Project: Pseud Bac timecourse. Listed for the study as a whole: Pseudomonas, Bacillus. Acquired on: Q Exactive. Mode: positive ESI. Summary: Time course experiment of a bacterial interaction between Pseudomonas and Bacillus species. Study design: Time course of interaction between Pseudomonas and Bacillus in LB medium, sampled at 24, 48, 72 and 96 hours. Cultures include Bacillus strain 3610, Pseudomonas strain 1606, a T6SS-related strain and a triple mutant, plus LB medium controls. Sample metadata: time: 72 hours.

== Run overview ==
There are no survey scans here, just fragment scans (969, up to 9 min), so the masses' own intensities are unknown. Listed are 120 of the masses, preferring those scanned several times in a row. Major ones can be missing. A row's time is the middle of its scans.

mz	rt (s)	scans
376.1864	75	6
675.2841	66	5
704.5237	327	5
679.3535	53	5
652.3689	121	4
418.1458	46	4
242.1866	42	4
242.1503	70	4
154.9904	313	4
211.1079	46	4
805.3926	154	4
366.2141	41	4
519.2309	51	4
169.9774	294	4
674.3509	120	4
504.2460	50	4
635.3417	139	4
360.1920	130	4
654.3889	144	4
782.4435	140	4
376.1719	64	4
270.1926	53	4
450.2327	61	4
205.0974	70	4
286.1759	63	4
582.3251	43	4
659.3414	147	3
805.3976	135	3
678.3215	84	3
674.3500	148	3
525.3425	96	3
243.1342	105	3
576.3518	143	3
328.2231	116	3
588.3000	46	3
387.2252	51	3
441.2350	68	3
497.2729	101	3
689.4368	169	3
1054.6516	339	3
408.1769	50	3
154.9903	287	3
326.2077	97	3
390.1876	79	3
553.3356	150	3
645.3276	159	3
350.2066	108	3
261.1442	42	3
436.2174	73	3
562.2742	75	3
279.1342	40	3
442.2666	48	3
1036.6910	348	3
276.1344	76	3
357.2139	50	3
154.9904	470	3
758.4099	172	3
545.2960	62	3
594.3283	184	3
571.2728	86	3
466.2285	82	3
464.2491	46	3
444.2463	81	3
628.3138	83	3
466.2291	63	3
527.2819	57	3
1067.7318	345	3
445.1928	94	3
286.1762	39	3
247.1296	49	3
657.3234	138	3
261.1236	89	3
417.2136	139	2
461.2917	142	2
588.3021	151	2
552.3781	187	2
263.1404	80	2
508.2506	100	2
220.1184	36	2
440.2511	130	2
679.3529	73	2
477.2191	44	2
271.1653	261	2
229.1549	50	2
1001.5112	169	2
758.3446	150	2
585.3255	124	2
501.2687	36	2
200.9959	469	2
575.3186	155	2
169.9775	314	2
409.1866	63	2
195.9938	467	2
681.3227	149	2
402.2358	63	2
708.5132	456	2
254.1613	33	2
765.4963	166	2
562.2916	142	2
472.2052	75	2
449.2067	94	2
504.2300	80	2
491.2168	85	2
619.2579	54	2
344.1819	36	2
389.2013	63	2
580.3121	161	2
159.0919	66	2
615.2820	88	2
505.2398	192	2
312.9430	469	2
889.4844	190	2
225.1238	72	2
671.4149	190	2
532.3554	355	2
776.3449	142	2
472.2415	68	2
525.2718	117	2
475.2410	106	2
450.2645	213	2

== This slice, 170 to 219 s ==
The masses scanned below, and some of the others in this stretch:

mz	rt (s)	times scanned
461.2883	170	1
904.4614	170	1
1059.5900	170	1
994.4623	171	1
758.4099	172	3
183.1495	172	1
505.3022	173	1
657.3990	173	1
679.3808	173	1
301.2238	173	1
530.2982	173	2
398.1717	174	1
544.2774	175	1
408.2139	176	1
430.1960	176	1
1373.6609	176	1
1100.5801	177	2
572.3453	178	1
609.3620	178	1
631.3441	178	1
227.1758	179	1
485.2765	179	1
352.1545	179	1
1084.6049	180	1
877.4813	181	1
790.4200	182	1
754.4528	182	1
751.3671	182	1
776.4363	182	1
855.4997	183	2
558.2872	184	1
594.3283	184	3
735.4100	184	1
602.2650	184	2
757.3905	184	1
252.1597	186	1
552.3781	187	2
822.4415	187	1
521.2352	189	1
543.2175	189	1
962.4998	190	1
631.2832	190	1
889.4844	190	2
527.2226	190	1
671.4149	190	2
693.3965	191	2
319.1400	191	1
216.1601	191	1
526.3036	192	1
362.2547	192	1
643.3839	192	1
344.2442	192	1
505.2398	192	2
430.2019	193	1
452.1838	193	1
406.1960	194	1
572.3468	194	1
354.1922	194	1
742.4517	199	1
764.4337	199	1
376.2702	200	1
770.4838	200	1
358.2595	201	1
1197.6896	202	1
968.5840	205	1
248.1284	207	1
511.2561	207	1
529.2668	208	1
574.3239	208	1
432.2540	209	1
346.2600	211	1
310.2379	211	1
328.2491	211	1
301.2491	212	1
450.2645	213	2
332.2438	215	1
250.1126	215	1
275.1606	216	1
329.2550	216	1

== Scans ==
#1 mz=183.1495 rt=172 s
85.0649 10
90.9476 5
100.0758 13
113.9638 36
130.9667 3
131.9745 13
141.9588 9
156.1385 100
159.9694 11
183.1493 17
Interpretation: Likely formula C10H18N2O ([M+H]+, ion C10H19N2O+). Estimated probability 0.93.
Peaks: 183.1493 C10H19N2O+ precursor; 156.1385 C9H18NO+ (loss of HCN); 100.0758 C5H10NO+ (loss of C5H9N); 85.0649 C5H9O+ (loss of C5H10N2)

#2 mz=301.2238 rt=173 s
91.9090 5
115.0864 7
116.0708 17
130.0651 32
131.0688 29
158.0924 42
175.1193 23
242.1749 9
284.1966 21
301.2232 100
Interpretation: Likely formula C14H28N4O3 ([M+H]+, ion C14H29N4O3+). Estimated probability 0.95. Likely class: Carboxylic acids and derivatives.
Peaks: 301.2232 C14H29N4O3+ precursor; 284.1966 C14H26N3O3+ (loss of NH3); 242.1749 C13H24NO3+ (loss of CH5N3); 175.1193 C6H15N4O2+ (loss of C8H14O); 158.0924 C6H12N3O2+ (loss of C8H17NO); 130.0651 C9H8N+; 116.0708 C5H10NO2+ (loss of C9H19N3O); 115.0864 C5H11N2O+ (loss of C9H18N2O2)

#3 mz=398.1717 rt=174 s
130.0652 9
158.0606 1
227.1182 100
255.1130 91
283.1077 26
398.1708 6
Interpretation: Likely formula C21H23N3O5 ([M+H]+, ion C21H24N3O5+). Estimated probability 0.95. Likely class: Carboxylic acids and derivatives.
Peaks: 398.1708 C21H24N3O5+ precursor; 283.1077 C16H15N2O3+ (loss of C5H9NO2); 255.1130 C15H15N2O2+ (loss of C6H9NO3); 227.1182 C14H15N2O+ (loss of C7H9NO4); 130.0652 C9H8N+

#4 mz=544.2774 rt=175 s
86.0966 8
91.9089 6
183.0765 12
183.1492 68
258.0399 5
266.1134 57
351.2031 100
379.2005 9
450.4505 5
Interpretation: Likely formula C27H37N5O7 ([M+H]+, ion C27H38N5O7+). Estimated probability 0.92.
Peaks: 351.2031 C17H27N4O4+ (loss of C10H11NO3); 266.1134 C12H16N3O4+; 258.0399 C13H8NO5+; 183.1492 C10H19N2O+; 183.0765 C8H11N2O3+; 86.0966 C5H12N+
Ranked candidates for C27H37N5O7 [M+H]+: CCC(C)C(NC(=O)C1CCCN1C(=O)CNC(=O)C1CCC(=O)N1)C(=O)NC(Cc1ccccc1)C(=O)O (in silico) (0.21); something else (0.79)

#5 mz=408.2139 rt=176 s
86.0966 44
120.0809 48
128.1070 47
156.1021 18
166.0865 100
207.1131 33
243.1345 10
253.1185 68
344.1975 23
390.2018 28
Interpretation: Likely formula C20H29N3O6 ([M+H]+, ion C20H30N3O6+). Estimated probability 0.99. Likely class: Polypeptides.
Peaks: 390.2018 C20H28N3O5+ (loss of H2O); 344.1975 C19H26N3O3+ (loss of CH2O2 + H2O); 253.1185 C12H17N2O4+ (loss of C8H13NO2); 243.1345 C11H19N2O4+ (loss of C9H11NO2); 207.1131 C11H15N2O2+; 166.0865 C9H12NO2+; 156.1021 C8H14NO2+; 128.1070 C7H14NO+; 120.0809 C8H10N+; 86.0966 C5H12N+
Ranked candidates for C20H29N3O6 [M+H]+: CC(=O)NC(CC(C)C)C(=O)NC(CO)C(=O)NC(Cc1ccccc1)C(=O)O (in silico) (0.06); CCC(C)C(NC(C)=O)C(=O)NC(CO)C(=O)NC(Cc1ccccc1)C(=O)O (in silico) (0.04); something else (0.90)

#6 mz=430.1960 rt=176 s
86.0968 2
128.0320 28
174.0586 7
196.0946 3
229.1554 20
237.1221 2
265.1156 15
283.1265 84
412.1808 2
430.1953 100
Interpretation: Elutes with scan 5, and together they fit one molecule, C20H29N3O6, as [M+H]+ there and [M+Na]+ here. The ion is then C20H29N3NaO6+.
Peaks: 430.1953 C20H29N3NaO6+ precursor; 283.1265 C11H20N2NaO5+ (loss of C9H9NO); 265.1156 C11H18N2NaO4+ (loss of C9H11NO2); 229.1554 C11H21N2O3+; 128.0320 C3H7NNaO3+

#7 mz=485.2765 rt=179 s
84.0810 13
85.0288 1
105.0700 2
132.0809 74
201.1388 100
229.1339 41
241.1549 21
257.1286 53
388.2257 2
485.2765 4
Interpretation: The ion is C26H37N4O5+. Estimated probability 0.98. Likely class: Carboxylic acids and derivatives.
Peaks: 485.2765 C26H37N4O5+ precursor; 257.1286 C15H17N2O2+; 241.1549 C12H21N2O3+; 229.1339 C14H17N2O+; 201.1388 C13H17N2+; 132.0809 C9H10N+; 84.0810 C5H10N+

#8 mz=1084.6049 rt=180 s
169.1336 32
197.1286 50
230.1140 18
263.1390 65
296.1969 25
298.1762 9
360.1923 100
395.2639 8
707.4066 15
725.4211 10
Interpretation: Tentatively CC(C)C(NC(=O)C(NC(=O)C1CCCN1C(=O)C(NC(=O)C(CCC(N)=O)NC(=O)C(N)C(C)O)C(C)O)C(C)C)C(=O)NC(C(=O)N1CCCC1C(=O)N1CCCC1C(=O)NC(Cc1ccccc1)C(=O)O)C(C)C or a related isomer (C52H81N11O14, [M+H]+). Estimated probability 0.51. Likely class: Carboxylic acids and derivatives.
Peaks: 298.1762 C14H24N3O4+; 296.1969 C15H26N3O3+; 263.1390 C14H19N2O3+; 230.1140 C9H16N3O4+; 197.1286 C10H17N2O2+; 169.1336 C9H17N2O+
Ranked candidates for C52H81N11O14 [M+H]+: CC(C)C(NC(=O)C(NC(=O)C1CCCN1C(=O)C(NC(=O)C(CCC(N)=O)NC(=O)C(N)C(C)O)C(C)O)C(C)C)C(=O)NC(C(=O)N1CCCC1C(=O)N1CCCC1C(=O)NC(Cc1ccccc1)C(=O)O)C(C)C (0.35); something else (0.65)

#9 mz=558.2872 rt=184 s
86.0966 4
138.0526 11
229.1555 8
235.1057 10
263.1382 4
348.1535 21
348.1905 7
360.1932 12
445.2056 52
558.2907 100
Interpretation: Likely formula C26H41N5O7 ([M+Na]+, ion C26H41N5NaO7+). Estimated probability 0.87.
Peaks: 558.2907 C26H41N5NaO7+ precursor; 445.2056 C20H30N4NaO6+ (loss of C6H11NO); 348.1905 C16H27N3NaO4+; 348.1535 C15H23N3NaO5+; 235.1057 C10H16N2NaO3+; 138.0526 C5H9NNaO2+; 86.0966 C5H12N+
Ranked candidates for C26H41N5O7 [M+Na]+: CCC(C)C(NC(=O)C1CCCN1C(=O)C1CCCN1C(=O)C(NC(=O)C1CCC(=O)N1)C(C)C)C(=O)O (in silico) (0.09); CC(C)CC(NC(=O)C1CCCN1C(=O)C1CCCN1C(=O)C(NC(=O)C1CCC(=O)N1)C(C)C)C(=O)O (in silico) (0.04); something else (0.87)

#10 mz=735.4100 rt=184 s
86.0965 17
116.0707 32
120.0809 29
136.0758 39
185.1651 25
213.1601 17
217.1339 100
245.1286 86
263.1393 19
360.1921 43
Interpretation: Tentatively CC(C)CC(N)C(=O)NC(C(=O)NC(Cc1ccc(O)cc1)C(=O)N1CCCC1C(=O)NC(Cc1ccccc1)C(=O)N1CCCC1C(=O)O)C(C)C or a related isomer (C39H54N6O8, [M+H]+). Estimated probability 0.51. Likely class: Polypeptides.
Peaks: 360.1921 C19H26N3O4+; 263.1393 C14H19N2O3+; 245.1286 C14H17N2O2+; 217.1339 C13H17N2O+; 213.1601 C11H21N2O2+; 185.1651 C10H21N2O+; 136.0758 C8H10NO+; 120.0809 C8H10N+; 116.0707 C5H10NO2+; 86.0965 C5H12N+

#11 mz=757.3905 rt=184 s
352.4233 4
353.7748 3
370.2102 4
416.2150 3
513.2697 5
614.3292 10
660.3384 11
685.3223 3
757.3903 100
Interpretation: Elutes with scan 10, and the two masses fit one molecule, C39H54N6O8, as [M+H]+ there and [M+Na]+ here. That would make the ion C39H54N6NaO8+.
Peaks: 757.3903 C39H54N6NaO8+ precursor; 685.3223 C36H46N4NaO8+ (loss of C3H8N2)

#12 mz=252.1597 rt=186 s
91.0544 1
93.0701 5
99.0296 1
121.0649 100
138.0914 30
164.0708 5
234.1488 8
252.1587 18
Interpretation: Likely formula C14H21NO3 ([M+H]+, ion C14H22NO3+). Estimated probability 0.97. Likely class: Phenols.
Peaks: 252.1587 C14H22NO3+ precursor; 234.1488 C14H20NO2+ (loss of H2O); 164.0708 C9H10NO2+ (loss of C5H12O); 138.0914 C8H12NO+ (loss of C6H10O2); 121.0649 C8H9O+ (loss of C6H13NO2); 93.0701 C7H9+ (loss of C7H13NO3)
Ranked candidates for C14H21NO3 [M+H]+: CCCC(O)CC(=O)NCCc1ccc(O)cc1 (in silico) (0.09); 2-hydroxy-N-[2-(4-hydroxyphenyl)ethyl]-4-methylpentanamide, CC(C)CC(O)C(=O)NCCc1ccc(O)cc1 (0.05); something else (0.86)

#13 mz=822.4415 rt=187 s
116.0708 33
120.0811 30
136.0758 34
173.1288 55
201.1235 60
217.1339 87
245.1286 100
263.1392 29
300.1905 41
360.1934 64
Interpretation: Likely formula C42H59N7O10 ([M+H]+, ion C42H60N7O10+). Estimated probability 0.97. Likely class: Carboxylic acids and derivatives.
Peaks: 300.1905 C12H24N6O3+•; 263.1392 C14H19N2O3+; 245.1286 C14H17N2O2+; 217.1339 C13H17N2O+; 201.1235 C9H17N2O3+; 173.1288 C8H17N2O2+; 136.0758 C8H10NO+; 120.0811 C8H10N+; 116.0708 C5H10NO2+
Ranked candidates for C42H59N7O10 [M+H]+: CC(C)CC(NC(=O)C(N)CO)C(=O)NC(C(=O)NC(Cc1ccc(O)cc1)C(=O)N1CCCC1C(=O)NC(Cc1ccccc1)C(=O)N1CCCC1C(=O)O)C(C)C (in silico) (0.08); CCC(C)C(NC(=O)C(N)CO)C(=O)NC(C(=O)NC(Cc1ccc(O)cc1)C(=O)N1CCCC1C(=O)NC(Cc1ccccc1)C(=O)N1CCCC1C(=O)O)C(C)C (in silico) (0.03); something else (0.89)

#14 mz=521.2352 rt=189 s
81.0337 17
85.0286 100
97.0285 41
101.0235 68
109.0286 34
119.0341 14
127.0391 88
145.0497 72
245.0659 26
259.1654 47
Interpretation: Tentative composition C22H37N2O12+. Estimated probability 0.81.
Peaks: 259.1654 C12H23N2O4+; 245.0659 C10H13O7+; 145.0497 C6H9O4+; 127.0391 C6H7O3+; 119.0341 C4H7O4+; 109.0286 C6H5O2+; 101.0235 C4H5O3+; 97.0285 C5H5O2+; 85.0286 C4H5O2+; 81.0337 C5H5O+

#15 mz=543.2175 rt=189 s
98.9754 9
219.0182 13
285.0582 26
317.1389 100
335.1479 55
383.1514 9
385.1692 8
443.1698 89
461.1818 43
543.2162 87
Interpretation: Tentative composition C22H36N2NaO12+. Another ion of the same compound would help confirm this. Estimated probability 0.79.
Peaks: 543.2162 C22H36N2NaO12+ precursor; 385.1692 C15H29O11+ (loss of C7H7N2NaO); 383.1514 C13H28NaO11+ (loss of C9H8N2O); 285.0582 C10H14NaO8+

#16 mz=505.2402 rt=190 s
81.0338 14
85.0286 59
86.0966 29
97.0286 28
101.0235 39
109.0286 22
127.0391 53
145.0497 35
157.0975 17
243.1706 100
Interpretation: Tentatively CC(C)CC1NC(=O)C(CC(C)C)N(OC2OC(COC(=O)CCC(=O)O)C(O)C(O)C2O)C1=O or a related isomer (C22H36N2O11, [M+H]+). Estimated probability 0.50. Likely class: Saccharolipids.
Peaks: 243.1706 C12H23N2O3+; 157.0975 C7H13N2O2+; 145.0497 C6H9O4+; 127.0391 C6H7O3+; 109.0286 C6H5O2+; 101.0235 C4H5O3+; 97.0286 C5H5O2+; 86.0966 C5H12N+; 85.0286 C4H5O2+; 81.0338 C5H5O+
Ranked candidates for C22H36N2O11 [M+H]+: CC(C)CC1NC(=O)C(CC(C)C)N(OC2OC(COC(=O)CCC(=O)O)C(O)C(O)C2O)C1=O (0.21); something else (0.79)

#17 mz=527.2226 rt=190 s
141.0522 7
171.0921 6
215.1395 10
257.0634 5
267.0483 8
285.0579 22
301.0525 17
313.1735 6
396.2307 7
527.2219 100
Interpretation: Elutes with scan 16, and the two masses fit one molecule, C22H36N2O11, as [M+H]+ there and [M+Na]+ here. So this ion is probably C22H36N2NaO11+.
Peaks: 527.2219 C22H36N2NaO11+ precursor; 313.1735 C13H26N2NaO5+; 285.0579 C10H14NaO8+; 267.0483 C10H12NaO7+; 257.0634 C9H14NaO7+; 215.1395 C10H19N2O3+; 171.0921 C11H11N2+; 141.0522 C5H10NaO3+

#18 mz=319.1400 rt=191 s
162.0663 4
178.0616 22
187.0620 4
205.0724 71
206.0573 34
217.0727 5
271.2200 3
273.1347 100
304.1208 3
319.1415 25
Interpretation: Likely formula C15H18N4O4 ([M+H]+, ion C15H19N4O4+). Estimated probability 0.99. Likely class: Carboxylic acids and derivatives.
Peaks: 319.1415 C15H19N4O4+ precursor; 273.1347 C14H17N4O2+ (loss of CH2O2); 217.0727 C10H9N4O2+ (loss of C5H10O2); 206.0573 C11H10O4+•; 205.0724 C9H9N4O2+ (loss of C6H10O2); 178.0616 C8H8N3O2+ (loss of C7H11NO2)
Ranked candidates for C15H18N4O4 [M+H]+: CCC(C)C(NC(=O)c1ccc2nc(C)[nH]c(=O)c2n1)C(=O)O (in silico) (0.15); something else (0.85)

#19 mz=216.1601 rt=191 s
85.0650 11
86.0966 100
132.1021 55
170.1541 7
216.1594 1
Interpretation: Likely formula C11H21NO3 ([M+H]+, ion C11H22NO3+). Estimated probability 1.00. Likely class: Carboxylic acids and derivatives.
Peaks: 216.1594 C11H22NO3+ precursor; 170.1541 C10H20NO+ (loss of CH2O2); 132.1021 C6H14NO2+ (loss of C5H8O); 86.0966 C5H12N+ (loss of C6H10O3); 85.0650 C5H9O+ (loss of C6H13NO2)
Ranked candidates for C11H21NO3 [M+H]+: 4-methyl-2-(3-methylbutanoylamino)pentanoic acid, CC(C)CC(=O)NC(CC(C)C)C(=O)O (in silico) (0.05); 4-methyl-2-(2-methylbutanoylamino)pentanoic acid, CCC(C)C(=O)NC(CC(C)C)C(=O)O (0.05); something else (0.90)

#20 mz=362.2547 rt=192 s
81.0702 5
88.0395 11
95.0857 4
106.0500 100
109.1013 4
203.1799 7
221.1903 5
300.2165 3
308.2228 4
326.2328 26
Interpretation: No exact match. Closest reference: 3-hydroxylauroyl serine, CCCCCCCCCC(O)CC(=O)NC(CO)C(=O)O ([M+H]+ 304.2118), shifted by +58.0419 (+C3H6O). Likely C18H35NO6, observed as [M+H]+. The formula is firmer than the structure.
Peaks: 326.2328 C18H32NO4+ (loss of 2 H2O); 221.1903 C15H25O+; 109.1013 C8H13+; 106.0500 C3H8NO3+; 95.0857 C7H11+; 88.0395 C3H6NO2+; 81.0702 C6H9+

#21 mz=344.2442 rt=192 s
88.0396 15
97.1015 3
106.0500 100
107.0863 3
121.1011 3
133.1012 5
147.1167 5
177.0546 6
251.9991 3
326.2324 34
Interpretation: Elutes with scan 20, and together they fit one molecule, C18H35NO6, as [M+H]+ there and [M+H-H2O]+ here. That would make the ion C18H34NO5+.
Peaks: 326.2324 C18H32NO4+ (loss of H2O); 147.1167 C11H15+; 133.1012 C10H13+; 121.1011 C9H13+; 107.0863 C8H11+; 106.0500 C3H8NO3+; 97.1015 C7H13+; 88.0396 C3H6NO2+

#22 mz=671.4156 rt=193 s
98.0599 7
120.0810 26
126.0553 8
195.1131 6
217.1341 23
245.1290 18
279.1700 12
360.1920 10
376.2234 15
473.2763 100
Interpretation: Likely formula C35H54N6O7 ([M+H]+, ion C35H55N6O7+). Estimated probability 1.00. Likely class: Polypeptides.
Peaks: 473.2763 C25H37N4O5+ (loss of C10H18N2O2); 376.2234 C20H30N3O4+; 360.1920 C19H26N3O4+; 279.1700 C15H23N2O3+; 245.1290 C14H17N2O2+; 217.1341 C13H17N2O+; 195.1131 C10H15N2O2+; 126.0553 C6H8NO2+; 120.0810 C8H10N+; 98.0599 C5H8NO+
Ranked candidates for C35H54N6O7 [M+H]+: CC(C)CC(NC(=O)C(Cc1ccccc1)NC(=O)C1CCCN1C(=O)C1CCCN1C(=O)C(NC(=O)C(N)C(C)C)C(C)C)C(=O)O (0.47); CCC(C)C(NC(=O)C(Cc1ccccc1)NC(=O)C1CCCN1C(=O)C1CCCN1C(=O)C(NC(=O)C(N)C(C)C)C(C)C)C(=O)O (in silico) (0.03); something else (0.50)

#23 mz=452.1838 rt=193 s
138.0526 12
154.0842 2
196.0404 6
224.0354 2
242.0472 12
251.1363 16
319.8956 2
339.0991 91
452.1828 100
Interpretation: Likely formula C19H31N3O6S ([M+Na]+, ion C19H31N3NaO6S+). Estimated probability 0.96. Likely class: Carboxylic acids and derivatives.
Peaks: 452.1828 C19H31N3NaO6S+ precursor; 339.0991 C13H20N2NaO5S+ (loss of C6H11NO); 251.1363 C11H20N2NaO3+; 138.0526 C5H9NNaO2+

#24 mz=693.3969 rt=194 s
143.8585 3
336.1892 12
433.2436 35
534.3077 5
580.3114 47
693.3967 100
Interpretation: Appears at about the same time as scan 22, and together they fit one molecule, C35H54N6O7, as [M+H]+ there and [M+Na]+ here. That would make the ion C35H54N6NaO7+.
Ranked candidates for C35H54N6O7 [M+Na]+: CC(C)CC(NC(=O)C(Cc1ccccc1)NC(=O)C1CCCN1C(=O)C1CCCN1C(=O)C(NC(=O)C(N)C(C)C)C(C)C)C(=O)O (0.45); CCC(C)C(NC(=O)C(Cc1ccccc1)NC(=O)C1CCCN1C(=O)C1CCCN1C(=O)C(NC(=O)C(N)C(C)C)C(C)C)C(=O)O (in silico) (0.05); something else (0.50)

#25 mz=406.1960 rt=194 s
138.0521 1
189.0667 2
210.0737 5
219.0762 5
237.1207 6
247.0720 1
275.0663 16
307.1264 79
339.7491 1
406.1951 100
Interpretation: Likely formula C18H29N3O6 ([M+Na]+, ion C18H29N3NaO6+). Estimated probability 0.95.
Peaks: 406.1951 C18H29N3NaO6+ precursor; 307.1264 C13H20N2NaO5+ (loss of C5H9NO); 237.1207 C10H18N2NaO3+ (loss of C8H11NO3); 219.0762 C11H11N2O3+; 210.0737 C8H13NNaO4+ (loss of C10H16N2O2)

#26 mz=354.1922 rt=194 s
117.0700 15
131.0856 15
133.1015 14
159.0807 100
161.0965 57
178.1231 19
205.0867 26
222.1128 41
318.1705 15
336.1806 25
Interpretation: Likely formula C18H27NO6 ([M+H]+, ion C18H28NO6+). Estimated probability 0.76.
Peaks: 336.1806 C18H26NO5+ (loss of H2O); 318.1705 C18H24NO4+ (loss of 2 H2O); 222.1128 C12H16NO3+ (loss of C6H12O3); 205.0867 C12H13O3+ (loss of C6H15NO3); 178.1231 C11H16NO+ (loss of C7H12O5); 161.0965 C11H13O+ (loss of C7H15NO5); 159.0807 C11H11O+ (loss of C7H17NO5); 133.1015 C10H13+; 131.0856 C10H11+; 117.0700 C9H9+

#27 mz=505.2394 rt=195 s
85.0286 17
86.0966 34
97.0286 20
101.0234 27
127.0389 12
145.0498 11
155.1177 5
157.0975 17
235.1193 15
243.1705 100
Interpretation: The ion is C22H37N2O11+. Estimated probability 0.94. Likely class: Saccharolipids.
Peaks: 243.1705 C12H23N2O3+; 157.0975 C7H13N2O2+; 155.1177 C8H15N2O+; 145.0498 C6H9O4+; 127.0389 C6H7O3+; 101.0234 C4H5O3+; 97.0286 C5H5O2+; 86.0966 C5H12N+; 85.0286 C4H5O2+

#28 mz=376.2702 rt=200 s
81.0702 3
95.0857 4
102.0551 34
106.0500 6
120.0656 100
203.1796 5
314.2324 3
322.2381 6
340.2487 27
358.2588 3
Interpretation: Likely formula C19H37NO6 ([M+H]+, ion C19H38NO6+). Estimated probability 0.96.
Peaks: 340.2487 C19H34NO4+ (loss of 2 H2O); 322.2381 C19H32NO3+ (loss of 3 H2O); 203.1796 C15H23+; 120.0656 C4H10NO3+; 106.0500 C3H8NO3+; 102.0551 C4H8NO2+

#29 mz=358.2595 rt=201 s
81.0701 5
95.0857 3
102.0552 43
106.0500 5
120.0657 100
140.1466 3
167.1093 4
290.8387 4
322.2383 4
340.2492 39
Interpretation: Comes out with scan 28, and the two masses fit one molecule, C19H37NO6, as [M+H]+ there and [M+H-H2O]+ here. So this ion is probably C19H36NO5+.
Peaks: 340.2492 C19H34NO4+ (loss of H2O); 322.2383 C19H32NO3+ (loss of 2 H2O); 120.0657 C4H10NO3+; 106.0500 C3H8NO3+; 102.0552 C4H8NO2+; 81.0701 C6H9+

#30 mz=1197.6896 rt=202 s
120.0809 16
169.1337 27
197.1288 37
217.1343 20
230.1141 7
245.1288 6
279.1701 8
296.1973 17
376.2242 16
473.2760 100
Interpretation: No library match. Formula: undetermined. Low-mass fragments fit 169.1337 C9H17N2O+, 120.0809 C8H10N+.

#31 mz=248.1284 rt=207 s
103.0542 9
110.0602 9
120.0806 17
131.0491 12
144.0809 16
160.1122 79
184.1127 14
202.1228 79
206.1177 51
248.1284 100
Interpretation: Likely formula C14H17NO3 ([M+H]+, ion C14H18NO3+). Estimated probability 0.99. Likely class: Carboxylic acids and derivatives.
Peaks: 248.1284 C14H18NO3+ precursor; 206.1177 C12H16NO2+ (loss of C2H2O); 202.1228 C13H16NO+ (loss of CH2O2); 184.1127 C13H14N+ (loss of CH2O2 + H2O); 160.1122 C11H14N+ (loss of C3H4O3); 144.0809 C10H10N+ (loss of C4H8O3); 131.0491 C9H7O+ (loss of C5H11NO2); 120.0806 C8H10N+ (loss of C6H8O3); 110.0602 C6H8NO+ (loss of C8H10O2); 103.0542 C8H7+ (loss of C6H11NO3)
Ranked candidates for C14H17NO3 [M+H]+: 2-(4-oxopent-2-en-2-ylamino)-3-phenylpropanoic acid, CC(=O)C=C(C)NC(Cc1ccccc1)C(=O)O (0.44); something else (0.56)

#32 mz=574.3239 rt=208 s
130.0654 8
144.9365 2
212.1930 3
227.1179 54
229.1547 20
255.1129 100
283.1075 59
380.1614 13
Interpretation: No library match. Formula: undetermined. Low-mass fragments fit 130.0654 C9H8N+.

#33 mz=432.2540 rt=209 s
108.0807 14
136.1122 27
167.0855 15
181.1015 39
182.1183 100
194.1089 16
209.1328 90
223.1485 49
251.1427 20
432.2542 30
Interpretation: The ion is C28H34NO3+. Another ion of the same compound would help confirm this. Estimated probability 0.94.
Peaks: 432.2542 C28H34NO3+ precursor; 251.1427 C18H19O+ (loss of C10H15NO2); 223.1485 C17H19+; 209.1328 C16H17+; 194.1089 C15H14+•; 182.1183 C10H16NO2+; 181.1015 C14H13+; 167.0855 C13H11+; 136.1122 C9H14N+; 108.0807 C7H10N+

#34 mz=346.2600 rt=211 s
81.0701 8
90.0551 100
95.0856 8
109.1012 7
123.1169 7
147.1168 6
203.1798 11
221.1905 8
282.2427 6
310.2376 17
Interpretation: Likely formula C18H35NO5 ([M+H]+, ion C18H36NO5+). Estimated probability 0.97. Likely class: Carboxylic acids and derivatives.
Peaks: 310.2376 C18H32NO3+ (loss of 2 H2O); 282.2427 C17H32NO2+ (loss of CH2O2 + H2O); 221.1905 C15H25O+; 203.1798 C15H23+; 147.1168 C11H15+; 123.1169 C9H15+; 109.1012 C8H13+; 95.0856 C7H11+; 90.0551 C3H8NO2+; 81.0701 C6H9+

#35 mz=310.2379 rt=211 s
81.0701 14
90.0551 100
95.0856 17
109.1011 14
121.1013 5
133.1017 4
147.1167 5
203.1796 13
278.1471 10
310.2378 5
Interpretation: Appears at about the same time as scan 34, and the two masses fit one molecule, C18H35NO5, as [M+H]+ there and [M+H-2H2O]+ here. Going by this scan only: Tentative: FA 15:2 amide of alanine (C18H31NO3, [M+H]+). Class: N-acyl amide.
Peaks: 310.2378 C18H32NO3+ precursor; 203.1796 C15H23+ (loss of C3H9NO3); 147.1167 C11H15+ (loss of C7H17NO3); 133.1017 C10H13+ (loss of C8H19NO3); 121.1013 C9H13+ (loss of C9H19NO3); 109.1011 C8H13+; 95.0856 C7H11+; 90.0551 C3H8NO2+; 81.0701 C6H9+

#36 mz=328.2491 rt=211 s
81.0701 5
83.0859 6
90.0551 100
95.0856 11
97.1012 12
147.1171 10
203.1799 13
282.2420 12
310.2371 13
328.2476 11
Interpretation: Elutes with scan 34, and together they fit one molecule, C18H35NO5, as [M+H]+ there and [M+H-H2O]+ here. So this ion is probably C18H34NO4+.
Peaks: 328.2476 C18H34NO4+ precursor; 310.2371 C18H32NO3+ (loss of H2O); 282.2420 C17H32NO2+ (loss of CH2O2); 97.1012 C7H13+; 95.0856 C7H11+; 90.0551 C3H8NO2+; 83.0859 C6H11+; 81.0701 C6H9+

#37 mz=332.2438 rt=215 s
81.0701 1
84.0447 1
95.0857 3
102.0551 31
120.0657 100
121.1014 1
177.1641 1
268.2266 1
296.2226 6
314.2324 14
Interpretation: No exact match. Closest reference: Thr-C14:0, CCCCCCCCCCCCCC(=O)NC(C(=O)O)C(C)O ([M+H]+ 330.2639), shifted by +1.9793 (+O -CH2). Formula C17H33NO5, [M+H]+. Treat the relationship as a lead only.
Peaks: 314.2324 C17H32NO4+ (loss of H2O); 268.2266 C16H30NO2+ (loss of CH2O2 + H2O); 120.0657 C4H10NO3+; 102.0551 C4H8NO2+; 95.0857 C7H11+; 84.0447 C4H6NO+; 81.0701 C6H9+

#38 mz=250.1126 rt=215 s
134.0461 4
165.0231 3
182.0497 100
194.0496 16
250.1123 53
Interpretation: [M+H]+ of C11H15N5S; best candidate, uncertain: N-(3-methylbut-2-enyl)-2-methylsulfanyl-7H-purin-6-amine, CSc1nc(NCC=C(C)C)c2[nH]cnc2n1. Estimated probability 0.61.
Peaks: 250.1123 C11H16N5S+ precursor; 194.0496 C7H8N5S+ (loss of C4H8); 182.0497 C6H8N5S+ (loss of C5H8); 134.0461 C5H4N5+ (loss of C6H12S)
Ranked candidates for C11H15N5S [M+H]+: N-(3-methylbut-2-enyl)-2-methylsulfanyl-7H-purin-6-amine, CSc1nc(NCC=C(C)C)c2[nH]cnc2n1 (0.61); something else (0.39)

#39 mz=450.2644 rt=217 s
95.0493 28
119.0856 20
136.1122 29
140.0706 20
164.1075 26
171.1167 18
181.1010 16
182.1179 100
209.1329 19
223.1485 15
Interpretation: The ion is C28H36NO4+. Estimated probability 0.97.
Peaks: 223.1485 C17H19+; 209.1329 C16H17+; 182.1179 C10H16NO2+; 181.1010 C14H13+; 171.1167 C13H15+; 164.1075 C10H14NO+; 140.0706 C7H10NO2+; 136.1122 C9H14N+; 119.0856 C9H11+; 95.0493 C6H7O+

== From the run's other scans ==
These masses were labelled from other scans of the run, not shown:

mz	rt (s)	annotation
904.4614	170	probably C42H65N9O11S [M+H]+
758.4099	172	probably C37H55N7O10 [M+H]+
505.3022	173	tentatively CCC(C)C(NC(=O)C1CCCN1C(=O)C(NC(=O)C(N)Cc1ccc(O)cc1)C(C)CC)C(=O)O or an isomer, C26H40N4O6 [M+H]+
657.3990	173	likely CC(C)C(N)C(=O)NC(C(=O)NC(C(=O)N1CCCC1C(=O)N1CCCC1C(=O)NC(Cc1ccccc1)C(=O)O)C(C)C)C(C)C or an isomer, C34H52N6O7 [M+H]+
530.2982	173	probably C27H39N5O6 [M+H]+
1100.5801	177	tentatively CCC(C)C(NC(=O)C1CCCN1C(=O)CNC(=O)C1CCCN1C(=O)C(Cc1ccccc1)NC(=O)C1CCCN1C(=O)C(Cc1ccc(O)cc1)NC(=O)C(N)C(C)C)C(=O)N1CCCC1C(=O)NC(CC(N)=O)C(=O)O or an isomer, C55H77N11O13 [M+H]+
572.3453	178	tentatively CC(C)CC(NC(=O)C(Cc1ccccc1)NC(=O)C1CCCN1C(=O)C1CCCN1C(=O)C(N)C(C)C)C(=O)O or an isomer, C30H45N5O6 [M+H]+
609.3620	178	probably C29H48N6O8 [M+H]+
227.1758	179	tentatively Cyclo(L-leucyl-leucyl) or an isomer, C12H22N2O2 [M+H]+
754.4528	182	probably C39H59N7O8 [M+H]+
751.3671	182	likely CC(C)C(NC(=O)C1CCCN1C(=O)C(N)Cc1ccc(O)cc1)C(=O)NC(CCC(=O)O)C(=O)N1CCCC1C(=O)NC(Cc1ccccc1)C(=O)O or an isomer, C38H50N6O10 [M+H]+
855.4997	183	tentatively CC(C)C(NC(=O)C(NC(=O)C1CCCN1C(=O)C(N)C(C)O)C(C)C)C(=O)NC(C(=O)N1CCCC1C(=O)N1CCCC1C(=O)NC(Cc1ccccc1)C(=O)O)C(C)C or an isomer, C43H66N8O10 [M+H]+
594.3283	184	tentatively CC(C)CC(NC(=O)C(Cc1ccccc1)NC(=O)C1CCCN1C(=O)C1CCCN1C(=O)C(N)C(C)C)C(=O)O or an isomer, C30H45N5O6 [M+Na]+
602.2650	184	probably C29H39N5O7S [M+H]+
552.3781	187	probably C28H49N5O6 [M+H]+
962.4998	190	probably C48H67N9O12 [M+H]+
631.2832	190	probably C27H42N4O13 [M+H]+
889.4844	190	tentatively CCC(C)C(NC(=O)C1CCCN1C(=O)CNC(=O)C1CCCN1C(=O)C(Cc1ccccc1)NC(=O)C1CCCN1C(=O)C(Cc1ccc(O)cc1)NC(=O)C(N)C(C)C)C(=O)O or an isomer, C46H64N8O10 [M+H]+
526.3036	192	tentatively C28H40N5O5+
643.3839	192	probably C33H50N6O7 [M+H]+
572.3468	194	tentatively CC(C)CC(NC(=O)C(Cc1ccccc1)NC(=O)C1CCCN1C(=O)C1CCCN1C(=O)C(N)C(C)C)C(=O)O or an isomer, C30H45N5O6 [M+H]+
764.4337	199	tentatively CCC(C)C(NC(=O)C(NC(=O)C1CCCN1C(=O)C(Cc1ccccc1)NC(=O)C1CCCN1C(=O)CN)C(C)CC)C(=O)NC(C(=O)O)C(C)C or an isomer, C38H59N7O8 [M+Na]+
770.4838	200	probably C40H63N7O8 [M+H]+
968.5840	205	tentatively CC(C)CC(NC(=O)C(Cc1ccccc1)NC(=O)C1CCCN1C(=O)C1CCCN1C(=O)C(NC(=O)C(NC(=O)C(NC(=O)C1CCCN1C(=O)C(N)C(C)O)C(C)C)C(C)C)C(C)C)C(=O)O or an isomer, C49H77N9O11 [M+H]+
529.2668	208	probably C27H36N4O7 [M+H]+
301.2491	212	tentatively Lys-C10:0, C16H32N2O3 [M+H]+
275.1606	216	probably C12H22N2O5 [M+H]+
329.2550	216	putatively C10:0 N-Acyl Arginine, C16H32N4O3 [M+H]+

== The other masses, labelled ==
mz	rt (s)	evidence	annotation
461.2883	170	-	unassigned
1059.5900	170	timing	probably [2M+H]+ of the molecule that gives 530.2982 (C27H39N5O6)
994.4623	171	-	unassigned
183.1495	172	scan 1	probably C10H18N2O [M+H]+
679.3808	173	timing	probably [M+Na]+ of the molecule that gives 657.3990 (C34H52N6O7)
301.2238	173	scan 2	probably C14H28N4O3 [M+H]+
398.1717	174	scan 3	probably C21H23N3O5 [M+H]+
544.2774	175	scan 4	probably C27H37N5O7 [M+H]+
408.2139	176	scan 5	probably C20H29N3O6 [M+H]+
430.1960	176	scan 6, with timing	probably [M+Na]+ of the molecule that gives 408.2139 (C20H29N3O6)
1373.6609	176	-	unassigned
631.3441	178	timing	probably [M+Na]+ of the molecule that gives 609.3620 (C29H48N6O8)
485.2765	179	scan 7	C26H37N4O5+
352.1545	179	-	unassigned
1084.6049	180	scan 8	tentatively CC(C)C(NC(=O)C(NC(=O)C1CCCN1C(=O)C(NC(=O)C(CCC(N)=O)NC(=O)C(N)C(C)O)C(C)O)C(C)C)C(=O)NC(C(=O)N1CCCC1C(=O)N1CCCC1C(=O)NC(Cc1ccccc1)C(=O)O)C(C)C or an isomer, C52H81N11O14 [M+H]+
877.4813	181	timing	probably [M+Na]+ of the molecule that gives 855.4997 (C43H66N8O10)
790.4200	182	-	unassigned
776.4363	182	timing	probably [M+Na]+ of the molecule that gives 754.4528 (C39H59N7O8)
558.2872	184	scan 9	probably C26H41N5O7 [M+Na]+
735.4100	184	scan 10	tentatively CC(C)CC(N)C(=O)NC(C(=O)NC(Cc1ccc(O)cc1)C(=O)N1CCCC1C(=O)NC(Cc1ccccc1)C(=O)N1CCCC1C(=O)O)C(C)C or an isomer, C39H54N6O8 [M+H]+
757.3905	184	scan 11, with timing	probably [M+Na]+ of the molecule that gives 735.4100 (C39H54N6O8)
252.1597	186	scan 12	probably C14H21NO3 [M+H]+
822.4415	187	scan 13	probably C42H59N7O10 [M+H]+
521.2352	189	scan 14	tentatively C22H37N2O12+
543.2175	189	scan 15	tentatively C22H36N2NaO12+
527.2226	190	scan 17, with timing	probably [M+Na]+ of the molecule that gives 505.2398 (C22H36N2O11)
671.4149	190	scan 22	probably C35H54N6O7 [M+H]+
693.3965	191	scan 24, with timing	probably [M+Na]+ of the molecule that gives 671.4149 (C35H54N6O7)
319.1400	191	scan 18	probably C15H18N4O4 [M+H]+
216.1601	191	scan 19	probably C11H21NO3 [M+H]+
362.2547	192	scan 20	probably C18H35NO6 [M+H]+
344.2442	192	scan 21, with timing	probably [M+H-H2O]+ of the molecule that gives 362.2547 (C18H35NO6)
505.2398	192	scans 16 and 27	tentatively CC(C)CC1NC(=O)C(CC(C)C)N(OC2OC(COC(=O)CCC(=O)O)C(O)C(O)C2O)C1=O or an isomer, C22H36N2O11 [M+H]+
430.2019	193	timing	probably [M+H]+ of the molecule that gives 452.1838 (C19H31N3O6S)
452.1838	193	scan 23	probably C19H31N3O6S [M+Na]+
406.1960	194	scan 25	probably C18H29N3O6 [M+Na]+
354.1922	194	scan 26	probably C18H27NO6 [M+H]+
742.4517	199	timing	probably [M+H]+ of the molecule that gives 764.4337 (C38H59N7O8)
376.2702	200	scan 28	probably C19H37NO6 [M+H]+
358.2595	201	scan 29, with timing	probably [M+H-H2O]+ of the molecule that gives 376.2702 (C19H37NO6)
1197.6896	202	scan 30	unassigned
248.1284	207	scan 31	probably C14H17NO3 [M+H]+
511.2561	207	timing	probably [M+H-H2O]+ of the molecule that gives 529.2668 (C27H36N4O7)
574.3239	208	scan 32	unassigned
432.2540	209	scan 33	probably C28H34NO3+
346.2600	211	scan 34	probably C18H35NO5 [M+H]+
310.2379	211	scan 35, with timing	tentatively FA 15:2 amide of alanine or an isomer, C18H31NO3 [M+H]+, though it may just be [M+H-2H2O]+ of the molecule that gives 346.2600 (C18H35NO5)
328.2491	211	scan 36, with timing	probably [M+H-H2O]+ of the molecule that gives 346.2600 (C18H35NO5)
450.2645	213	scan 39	C28H36NO4+
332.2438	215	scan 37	probably C17H33NO5 [M+H]+
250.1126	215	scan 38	tentatively N-(3-methylbut-2-enyl)-2-methylsulfanyl-7H-purin-6-amine, C11H15N5S [M+H]+

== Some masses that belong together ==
- At 173 s, 2 masses probably come from one molecule, likely CC(C)C(N)C(=O)NC(C(=O)NC(C(=O)N1CCCC1C(=O)N1CCCC1C(=O)NC(Cc1ccccc1)C(=O)O)C(C)C)C(C)C or an isomer (C34H52N6O7): 657.3990 [M+H]+ and 679.3808 [M+Na]+.
- At 173 s, 2 masses probably come from one molecule, C27H39N5O6: 530.2982 [M+H]+ and 1059.5900 [2M+H]+.
- At 176 s, 2 masses probably come from one molecule, C20H29N3O6: 408.2139 [M+H]+ and 430.1960 [M+Na]+.
- At 178 s, 2 masses probably come from one molecule, C29H48N6O8: 609.3620 [M+H]+ and 631.3441 [M+Na]+.
- At 182 s, 2 masses probably come from one molecule, C39H59N7O8: 754.4528 [M+H]+ and 776.4363 [M+Na]+.
- At 183 s, 2 masses probably come from one molecule, tentatively CC(C)C(NC(=O)C(NC(=O)C1CCCN1C(=O)C(N)C(C)O)C(C)C)C(=O)NC(C(=O)N1CCCC1C(=O)N1CCCC1C(=O)NC(Cc1ccccc1)C(=O)O)C(C)C or an isomer (C43H66N8O10): 855.4997 [M+H]+ and 877.4813 [M+Na]+.
- At 184 s, 2 masses probably come from one molecule, tentatively CC(C)CC(N)C(=O)NC(C(=O)NC(Cc1ccc(O)cc1)C(=O)N1CCCC1C(=O)NC(Cc1ccccc1)C(=O)N1CCCC1C(=O)O)C(C)C or an isomer (C39H54N6O8): 735.4100 [M+H]+ and 757.3905 [M+Na]+.
- At 190 s, 2 masses probably come from one molecule, C35H54N6O7: 671.4149 [M+H]+ and 693.3965 [M+Na]+.
- At 192 s, 2 masses probably come from one molecule, C18H35NO6: 362.2547 [M+H]+ and 344.2442 [M+H-H2O]+.
- At 192 s, 2 masses probably come from one molecule, tentatively CC(C)CC1NC(=O)C(CC(C)C)N(OC2OC(COC(=O)CCC(=O)O)C(O)C(O)C2O)C1=O or an isomer (C22H36N2O11): 505.2398 [M+H]+ and 527.2226 [M+Na]+.
- At 193 s, 2 masses probably come from one molecule, C19H31N3O6S: 452.1838 [M+Na]+ and 430.2019 [M+H]+.
- At 199 s, 2 masses probably come from one molecule, tentatively CCC(C)C(NC(=O)C(NC(=O)C1CCCN1C(=O)C(Cc1ccccc1)NC(=O)C1CCCN1C(=O)CN)C(C)CC)C(=O)NC(C(=O)O)C(C)C or an isomer (C38H59N7O8): 764.4337 [M+Na]+ and 742.4517 [M+H]+.
- At 200 s, 2 masses probably come from one molecule, C19H37NO6: 376.2702 [M+H]+ and 358.2595 [M+H-H2O]+.
- At 208 s, 2 masses probably come from one molecule, C27H36N4O7: 529.2668 [M+H]+ and 511.2561 [M+H-H2O]+.
- At 211 s, 2 masses probably come from one molecule, C18H35NO5: 346.2600 [M+H]+ and 328.2491 [M+H-H2O]+.